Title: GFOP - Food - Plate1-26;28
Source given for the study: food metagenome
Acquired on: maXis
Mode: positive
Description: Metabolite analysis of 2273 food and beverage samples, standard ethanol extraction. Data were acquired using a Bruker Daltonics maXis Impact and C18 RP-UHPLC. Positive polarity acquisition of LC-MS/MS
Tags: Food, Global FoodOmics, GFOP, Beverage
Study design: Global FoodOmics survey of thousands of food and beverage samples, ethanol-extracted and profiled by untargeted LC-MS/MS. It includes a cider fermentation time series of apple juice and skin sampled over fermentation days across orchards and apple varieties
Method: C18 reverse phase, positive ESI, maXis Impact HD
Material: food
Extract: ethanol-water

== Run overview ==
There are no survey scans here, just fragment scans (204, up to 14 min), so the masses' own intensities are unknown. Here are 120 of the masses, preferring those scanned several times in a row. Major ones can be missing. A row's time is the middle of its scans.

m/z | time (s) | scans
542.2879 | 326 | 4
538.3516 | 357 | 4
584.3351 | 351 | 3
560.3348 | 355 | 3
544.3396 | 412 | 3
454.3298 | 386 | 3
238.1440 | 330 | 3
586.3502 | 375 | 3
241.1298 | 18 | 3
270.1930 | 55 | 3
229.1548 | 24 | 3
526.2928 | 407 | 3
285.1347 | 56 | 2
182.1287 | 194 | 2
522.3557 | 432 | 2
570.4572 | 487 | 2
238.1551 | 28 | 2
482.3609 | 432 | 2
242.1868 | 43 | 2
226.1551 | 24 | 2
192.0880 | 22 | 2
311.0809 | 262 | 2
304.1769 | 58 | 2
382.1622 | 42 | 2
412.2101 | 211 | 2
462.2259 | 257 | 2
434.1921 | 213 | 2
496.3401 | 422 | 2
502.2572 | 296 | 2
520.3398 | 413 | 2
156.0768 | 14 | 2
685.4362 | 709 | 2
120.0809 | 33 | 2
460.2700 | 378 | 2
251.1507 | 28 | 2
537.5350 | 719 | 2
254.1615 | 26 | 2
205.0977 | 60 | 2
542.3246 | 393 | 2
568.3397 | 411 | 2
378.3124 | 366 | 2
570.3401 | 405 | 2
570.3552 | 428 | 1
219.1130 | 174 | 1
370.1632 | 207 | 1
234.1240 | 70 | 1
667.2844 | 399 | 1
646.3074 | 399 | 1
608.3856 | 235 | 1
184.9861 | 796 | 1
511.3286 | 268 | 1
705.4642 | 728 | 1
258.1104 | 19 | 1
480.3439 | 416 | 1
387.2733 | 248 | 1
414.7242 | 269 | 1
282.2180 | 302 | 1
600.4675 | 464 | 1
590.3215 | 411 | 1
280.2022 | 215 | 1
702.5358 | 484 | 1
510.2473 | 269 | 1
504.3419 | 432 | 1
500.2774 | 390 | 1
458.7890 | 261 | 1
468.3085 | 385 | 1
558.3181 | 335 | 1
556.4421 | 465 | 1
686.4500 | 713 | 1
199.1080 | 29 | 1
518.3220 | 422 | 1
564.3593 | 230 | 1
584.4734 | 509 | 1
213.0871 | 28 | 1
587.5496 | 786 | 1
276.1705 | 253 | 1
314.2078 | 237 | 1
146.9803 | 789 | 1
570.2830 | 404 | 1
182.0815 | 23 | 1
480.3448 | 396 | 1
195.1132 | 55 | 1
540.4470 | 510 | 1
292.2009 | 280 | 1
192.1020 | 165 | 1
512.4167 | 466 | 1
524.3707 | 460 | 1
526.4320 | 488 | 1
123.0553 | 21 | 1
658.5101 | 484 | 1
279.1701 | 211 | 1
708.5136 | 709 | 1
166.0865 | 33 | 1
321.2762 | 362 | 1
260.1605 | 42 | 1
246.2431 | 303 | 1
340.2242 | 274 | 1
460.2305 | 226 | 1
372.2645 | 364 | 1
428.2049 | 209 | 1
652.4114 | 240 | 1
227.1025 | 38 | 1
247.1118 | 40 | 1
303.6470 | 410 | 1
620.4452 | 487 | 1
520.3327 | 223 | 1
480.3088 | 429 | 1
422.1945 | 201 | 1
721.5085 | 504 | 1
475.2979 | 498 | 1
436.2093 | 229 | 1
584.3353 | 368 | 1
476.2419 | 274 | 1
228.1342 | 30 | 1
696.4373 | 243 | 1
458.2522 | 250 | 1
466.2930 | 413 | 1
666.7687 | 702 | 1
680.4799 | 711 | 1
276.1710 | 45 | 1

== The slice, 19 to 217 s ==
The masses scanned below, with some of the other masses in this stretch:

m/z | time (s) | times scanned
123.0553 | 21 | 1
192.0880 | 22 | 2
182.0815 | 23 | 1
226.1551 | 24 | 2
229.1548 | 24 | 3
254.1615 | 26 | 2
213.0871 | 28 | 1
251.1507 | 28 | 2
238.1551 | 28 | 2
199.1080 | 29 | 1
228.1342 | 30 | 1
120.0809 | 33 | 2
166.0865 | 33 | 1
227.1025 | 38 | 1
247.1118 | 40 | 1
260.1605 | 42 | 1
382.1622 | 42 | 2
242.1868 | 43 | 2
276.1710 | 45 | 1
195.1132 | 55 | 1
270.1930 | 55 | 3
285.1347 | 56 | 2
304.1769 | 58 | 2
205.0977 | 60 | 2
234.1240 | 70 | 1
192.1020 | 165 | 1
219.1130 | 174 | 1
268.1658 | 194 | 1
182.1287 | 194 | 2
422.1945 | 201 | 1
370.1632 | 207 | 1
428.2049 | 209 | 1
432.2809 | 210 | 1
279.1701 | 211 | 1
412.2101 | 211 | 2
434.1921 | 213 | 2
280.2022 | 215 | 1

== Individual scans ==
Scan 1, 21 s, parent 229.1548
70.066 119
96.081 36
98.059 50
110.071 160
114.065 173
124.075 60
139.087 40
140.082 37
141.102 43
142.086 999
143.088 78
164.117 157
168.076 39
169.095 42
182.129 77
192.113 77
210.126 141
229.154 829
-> Likely formula C11H20N2O3 ([M+H]+, ion C11H21N2O3+).

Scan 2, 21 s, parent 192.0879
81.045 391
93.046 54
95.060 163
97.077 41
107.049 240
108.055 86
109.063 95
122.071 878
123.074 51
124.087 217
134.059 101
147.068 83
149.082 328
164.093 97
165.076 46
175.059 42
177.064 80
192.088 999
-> Mass differences fit CO to 164.093, HNCO to 149.082. Likely formula C8H9N5O ([M+H]+, ion C8H10N5O+).
Candidates for C8H9N5O [M+H]+, with the chance of each: 2-amino-6,7-dimethyl-4-hydroxypteridine, Cc1nc2nc(N)[nH]c(=O)c2nc1C: 17% | 4-imino-6,7-dimethyl-4aH-pteridin-2-one, CC1=NC2=NC(=O)NC(=N)C2N=C1C: 6% | something else: 77%

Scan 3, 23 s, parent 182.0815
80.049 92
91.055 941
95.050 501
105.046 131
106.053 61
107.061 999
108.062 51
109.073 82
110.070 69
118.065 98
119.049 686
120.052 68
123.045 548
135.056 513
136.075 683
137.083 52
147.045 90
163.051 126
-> Mass differences fit CH2O2 to 136.075. Peaks explained: 119.049 C8H7O+, 91.055 C7H7+. [M+H]+ of C9H11NO3, probably Tyrosine, NC(Cc1ccc(O)cc1)C(=O)O. Likely class: Carboxylic acids and derivatives.
Candidates for C9H11NO3 [M+H]+, with the chance of each: Tyrosine, NC(Cc1ccc(O)cc1)C(=O)O: 84% | something else: 16%

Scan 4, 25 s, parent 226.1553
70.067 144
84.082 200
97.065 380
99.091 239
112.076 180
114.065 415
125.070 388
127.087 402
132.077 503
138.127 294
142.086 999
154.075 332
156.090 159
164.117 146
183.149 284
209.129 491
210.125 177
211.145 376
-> Mass differences fit NH3 to 209.129, HNCO to 183.149. Assigned ions: 142.086 C7H12NO2+, 132.077 C4H10N3O2+. Ion formula probably C11H20N3O2+.

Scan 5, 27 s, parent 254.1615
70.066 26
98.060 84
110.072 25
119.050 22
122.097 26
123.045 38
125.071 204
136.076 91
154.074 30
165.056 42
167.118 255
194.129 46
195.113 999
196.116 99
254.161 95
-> Tentatively Verpacamide A, NC(N)=NCCCC1NC(=O)C2CCCN2C1=O or a related isomer (C11H19N5O2, [M+H]+). Likely class: Carboxylic acids and derivatives.

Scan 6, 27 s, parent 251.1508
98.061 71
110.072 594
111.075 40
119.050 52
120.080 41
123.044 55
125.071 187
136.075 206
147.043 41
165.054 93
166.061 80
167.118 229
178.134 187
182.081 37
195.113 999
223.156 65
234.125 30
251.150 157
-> Likely formula C12H18N4O2 ([M+H]+, ion C12H19N4O2+).
Candidates for C12H18N4O2 [M+H]+, with the chance of each: Cyclo(histidyl-leucyl), CC(C)CC1NC(=O)C(Cc2cnc[nH]2)NC1=O: 37% | something else: 63%

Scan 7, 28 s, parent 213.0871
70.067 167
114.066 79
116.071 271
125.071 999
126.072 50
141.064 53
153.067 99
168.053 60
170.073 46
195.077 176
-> Mass differences fit H2O to 195.077. Fragment formulas: 195.077 C9H11N2O3+, 125.071 C6H9N2O+, 116.071 C5H10NO2+. Tentatively O=C(O)CC1NC(=O)C2CCCN2C1=O or a related isomer (C9H12N2O4, [M+H]+).

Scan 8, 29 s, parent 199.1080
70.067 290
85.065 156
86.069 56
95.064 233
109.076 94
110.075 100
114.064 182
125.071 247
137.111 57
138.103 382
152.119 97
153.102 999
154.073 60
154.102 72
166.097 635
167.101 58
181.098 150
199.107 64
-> Mass differences fit H2O to 181.098, CH2O2 to 153.102. Assigned ions: 153.102 C8H13N2O+, 125.071 C6H9N2O+, 85.065 C5H9O+. Composition C9H15N2O3+; not identified further.

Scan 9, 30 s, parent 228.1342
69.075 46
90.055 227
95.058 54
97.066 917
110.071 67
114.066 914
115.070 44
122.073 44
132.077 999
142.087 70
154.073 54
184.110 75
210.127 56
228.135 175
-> Likely formula C10H17N3O3 ([M+H]+, ion C10H18N3O3+).
Candidates for C10H17N3O3 [M+H]+, with the chance of each: CCCC=CC(=O)NC(=N)N(C)CC(=O)O (in silico): 19% | something else: 81%

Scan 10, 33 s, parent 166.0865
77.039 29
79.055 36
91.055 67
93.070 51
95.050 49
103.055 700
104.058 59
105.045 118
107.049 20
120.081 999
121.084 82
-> Peaks explained: 120.081 C8H10N+, 103.055 C8H7+. Level 2: Phenylalanine | C9H11NO2 | [M+H]+ | NC(Cc1ccccc1)C(=O)O

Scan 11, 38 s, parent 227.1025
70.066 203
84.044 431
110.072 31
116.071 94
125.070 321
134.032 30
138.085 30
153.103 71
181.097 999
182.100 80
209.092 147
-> Mass differences fit H2O to 209.092, CH2O2 to 181.097. Tentatively Cyclo(Pro-Glu), O=C(O)CCC1NC(=O)C2CCCN2C1=O or a related isomer (C10H14N2O4, [M+H]+). Likely class: Carboxylic acids and derivatives.

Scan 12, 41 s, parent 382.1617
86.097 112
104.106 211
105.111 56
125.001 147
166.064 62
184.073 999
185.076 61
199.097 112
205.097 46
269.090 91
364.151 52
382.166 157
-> Ion formula probably C15H29NO8P+.

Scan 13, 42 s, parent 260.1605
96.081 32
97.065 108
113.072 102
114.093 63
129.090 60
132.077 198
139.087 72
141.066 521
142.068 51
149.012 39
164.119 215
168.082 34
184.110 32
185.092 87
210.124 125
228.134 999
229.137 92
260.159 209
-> Mass differences fit CH4O to 228.134. Likely formula C11H21N3O4 ([M+H]+, ion C11H22N3O4+).

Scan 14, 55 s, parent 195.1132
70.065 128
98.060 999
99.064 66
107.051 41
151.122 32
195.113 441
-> Assigned product ions: 98.060 C5H8NO+, 70.065 C4H8N+. Composition C10H15N2O2+; not identified further.

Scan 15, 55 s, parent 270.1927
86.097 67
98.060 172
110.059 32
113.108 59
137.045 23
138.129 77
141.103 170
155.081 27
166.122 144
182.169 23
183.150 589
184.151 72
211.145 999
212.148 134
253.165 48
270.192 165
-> Assigned product ions: 211.145 C11H19N2O2+, 141.103 C7H13N2O+, 98.060 C5H8NO+. Likely formula C12H23N5O2 ([M+H]+, ion C12H24N5O2+). Likely class: Carboxylic acids and derivatives.
Candidates for C12H23N5O2 [M+H]+, with the chance of each: cyclo(L-Leu-Arg), CC(C)CC1NC(=O)C(CCCNC(=N)N)NC1=O: 44% | CCC(C)C1NC(=O)C(CCCNC(=N)N)NC1=O (in silico): 7% | something else: 49%

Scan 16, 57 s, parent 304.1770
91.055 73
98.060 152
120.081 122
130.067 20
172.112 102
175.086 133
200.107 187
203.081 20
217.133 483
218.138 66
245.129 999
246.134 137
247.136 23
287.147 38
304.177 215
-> [M+H]+ of C15H21N5O2; probably N=C(N)NCCCC1NC(=O)C(Cc2ccccc2)NC1=O or a near isomer.

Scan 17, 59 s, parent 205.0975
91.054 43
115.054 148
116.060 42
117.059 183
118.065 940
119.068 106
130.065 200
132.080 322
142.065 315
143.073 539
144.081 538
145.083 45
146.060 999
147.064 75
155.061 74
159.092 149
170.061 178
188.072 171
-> Fragments: 146.060 C9H8NO+, 144.081 C10H10N+, 132.080 C9H10N+, 118.065 C8H8N+. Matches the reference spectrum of Tryptophan. Formula C11H12N2O2, ion [M+H]+, structure NC(Cc1c[nH]c2ccccc12)C(=O)O.

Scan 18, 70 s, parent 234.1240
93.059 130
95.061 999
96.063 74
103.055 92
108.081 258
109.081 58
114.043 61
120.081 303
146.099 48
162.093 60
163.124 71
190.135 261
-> Ion formula probably C12H16N3O2+. This spectrum alone may not be enough to confirm it.

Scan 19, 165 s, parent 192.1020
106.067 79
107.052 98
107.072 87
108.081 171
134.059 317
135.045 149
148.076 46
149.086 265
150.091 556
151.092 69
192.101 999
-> Peaks explained: 150.091 C9H12NO+, 134.059 C8H8NO+. Composition C11H14NO2+; not identified further. Likely class: Pyridines and derivatives.

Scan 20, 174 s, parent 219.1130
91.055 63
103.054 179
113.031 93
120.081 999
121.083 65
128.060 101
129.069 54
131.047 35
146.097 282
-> Assigned product ions: 146.097 C10H12N+, 120.081 C8H10N+, 103.054 C8H7+, 91.055 C7H7+. Likely formula C12H14N2O2 ([M+H]+, ion C12H15N2O2+). Likely class: Carboxylic acids and derivatives.
Candidates for C12H14N2O2 [M+H]+, with the chance of each: Cyclo(L-Phe-Ala), CC1NC(=O)C(Cc2ccccc2)NC1=O: 45% | something else: 55%

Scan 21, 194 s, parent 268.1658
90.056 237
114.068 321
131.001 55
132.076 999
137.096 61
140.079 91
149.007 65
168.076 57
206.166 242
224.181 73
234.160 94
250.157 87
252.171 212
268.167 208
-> Peaks explained: 206.166 C12H20N3+, 137.096 C9H13O+, 132.076 C4H10N3O2+, 90.056 C3H8NO2+. Likely formula C13H21N3O3 ([M+H]+, ion C13H22N3O3+).

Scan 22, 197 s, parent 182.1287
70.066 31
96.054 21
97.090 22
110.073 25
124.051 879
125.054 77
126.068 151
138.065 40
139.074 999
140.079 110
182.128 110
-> Likely formula C9H15N3O ([M+H]+, ion C9H16N3O+).

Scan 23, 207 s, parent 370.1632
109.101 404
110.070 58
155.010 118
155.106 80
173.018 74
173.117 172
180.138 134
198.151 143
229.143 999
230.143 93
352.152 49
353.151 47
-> Mass differences fit C2H8NO4P to 229.143. A weak lead: LPE 9:1;O, C14H28NO8P, [M+H]+.

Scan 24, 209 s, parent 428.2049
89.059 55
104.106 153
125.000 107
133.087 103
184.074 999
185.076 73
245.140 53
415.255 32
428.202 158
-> Fragments: 184.074 C5H15NO4P+, 133.087 C6H13O3+, 125.000 C2H6O4P+, 104.106 C5H14NO+, 89.059 C4H9O2+. Likely the lipid LPC 9:1;O2 (C17H34NO9P, [M+H]+).

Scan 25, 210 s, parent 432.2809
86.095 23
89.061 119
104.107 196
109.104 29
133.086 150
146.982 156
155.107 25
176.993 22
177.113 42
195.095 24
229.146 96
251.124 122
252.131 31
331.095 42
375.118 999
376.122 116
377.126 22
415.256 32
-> Composition C18H42NO10+; not identified further. A better scan would help confirm this. Some main peaks are unassigned, so the spectrum may be mixed.

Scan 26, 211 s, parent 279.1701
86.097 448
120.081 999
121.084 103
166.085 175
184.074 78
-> Assigned product ions: 120.081 C8H10N+, 86.097 C5H12N+. Tentatively H-Phe-Leu-OH, CC(C)CC(NC(=O)C(N)Cc1ccccc1)C(=O)O or a related isomer (C15H22N2O3, [M+H]+).

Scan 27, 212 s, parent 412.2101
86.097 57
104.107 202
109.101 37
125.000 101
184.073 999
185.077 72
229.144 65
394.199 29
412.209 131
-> Fragment formulas: 229.144 C12H21O4+, 184.073 C5H15NO4P+, 125.000 C2H6O4P+, 104.107 C5H14NO+. A weak lead: LPC 9:1;O, C17H34NO8P, [M+H]+.

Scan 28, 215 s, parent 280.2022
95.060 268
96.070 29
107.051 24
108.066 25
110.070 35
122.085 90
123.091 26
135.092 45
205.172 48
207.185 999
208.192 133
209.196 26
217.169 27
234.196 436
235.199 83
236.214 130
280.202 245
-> Mass differences fit CO2 to 236.214, CH2O2 to 234.196. Candidate ion formulas, none certain: C15H26N3O2+, score 0.51. If right, neutral C15H25N3O2, [M+H]+. Under C15H26N3O2+: assigned ions: 234.196 C14H24N3+, 207.185 C13H23N2+. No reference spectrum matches.

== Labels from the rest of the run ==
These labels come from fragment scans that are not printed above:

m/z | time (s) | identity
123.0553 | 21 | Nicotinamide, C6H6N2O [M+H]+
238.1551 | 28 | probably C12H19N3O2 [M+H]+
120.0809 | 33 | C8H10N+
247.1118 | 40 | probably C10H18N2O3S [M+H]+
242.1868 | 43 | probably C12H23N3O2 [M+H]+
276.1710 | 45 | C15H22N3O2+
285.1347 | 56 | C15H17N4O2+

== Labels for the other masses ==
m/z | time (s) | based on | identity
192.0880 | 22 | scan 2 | probably C8H9N5O [M+H]+
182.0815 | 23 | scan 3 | likely Tyrosine, C9H11NO3 [M+H]+
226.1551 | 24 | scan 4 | tentatively C11H20N3O2+
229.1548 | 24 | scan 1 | probably C11H20N2O3 [M+H]+
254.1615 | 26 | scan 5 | tentatively Verpacamide A or an isomer, C11H19N5O2 [M+H]+
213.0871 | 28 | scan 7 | tentatively O=C(O)CC1NC(=O)C2CCCN2C1=O or an isomer, C9H12N2O4 [M+H]+
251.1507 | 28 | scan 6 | probably C12H18N4O2 [M+H]+
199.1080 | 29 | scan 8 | probably C9H15N2O3+
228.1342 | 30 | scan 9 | probably C10H17N3O3 [M+H]+
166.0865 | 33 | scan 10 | putatively Phenylalanine, C9H11NO2 [M+H]+
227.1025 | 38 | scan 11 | tentatively Cyclo(Pro-Glu) or an isomer, C10H14N2O4 [M+H]+
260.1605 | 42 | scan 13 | probably C11H21N3O4 [M+H]+
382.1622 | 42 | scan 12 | tentatively C15H29NO8P+
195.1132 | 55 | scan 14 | C10H15N2O2+
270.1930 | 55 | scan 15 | probably C12H23N5O2 [M+H]+
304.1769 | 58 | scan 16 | likely N=C(N)NCCCC1NC(=O)C(Cc2ccccc2)NC1=O or an isomer, C15H21N5O2 [M+H]+
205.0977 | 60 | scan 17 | putatively Tryptophan, C11H12N2O2 [M+H]+
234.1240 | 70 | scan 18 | tentatively C12H16N3O2+
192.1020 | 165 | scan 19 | C11H14NO2+
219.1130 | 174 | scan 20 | probably C12H14N2O2 [M+H]+
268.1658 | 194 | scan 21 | probably C13H21N3O3 [M+H]+
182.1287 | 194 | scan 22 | probably C9H15N3O [M+H]+
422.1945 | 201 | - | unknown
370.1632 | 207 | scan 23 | tentatively LPE 9:1;O, C14H28NO8P [M+H]+
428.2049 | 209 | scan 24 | likely LPC 9:1;O2, C17H34NO9P [M+H]+
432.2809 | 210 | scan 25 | probably C18H42NO10+ (the spectrum may be mixed)
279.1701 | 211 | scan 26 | tentatively H-Phe-Leu-OH or an isomer, C15H22N2O3 [M+H]+
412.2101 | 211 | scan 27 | tentatively LPC 9:1;O, C17H34NO8P [M+H]+
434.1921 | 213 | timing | probably [M+Na]+ of the molecule that gives 412.2101 (tentatively LPC 9:1;O)
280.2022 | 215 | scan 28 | unknown

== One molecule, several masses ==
- At 211 s, 2 masses probably come from one molecule, tentatively LPC 9:1;O (C17H34NO8P): 412.2101 [M+H]+ and 434.1921 [M+Na]+.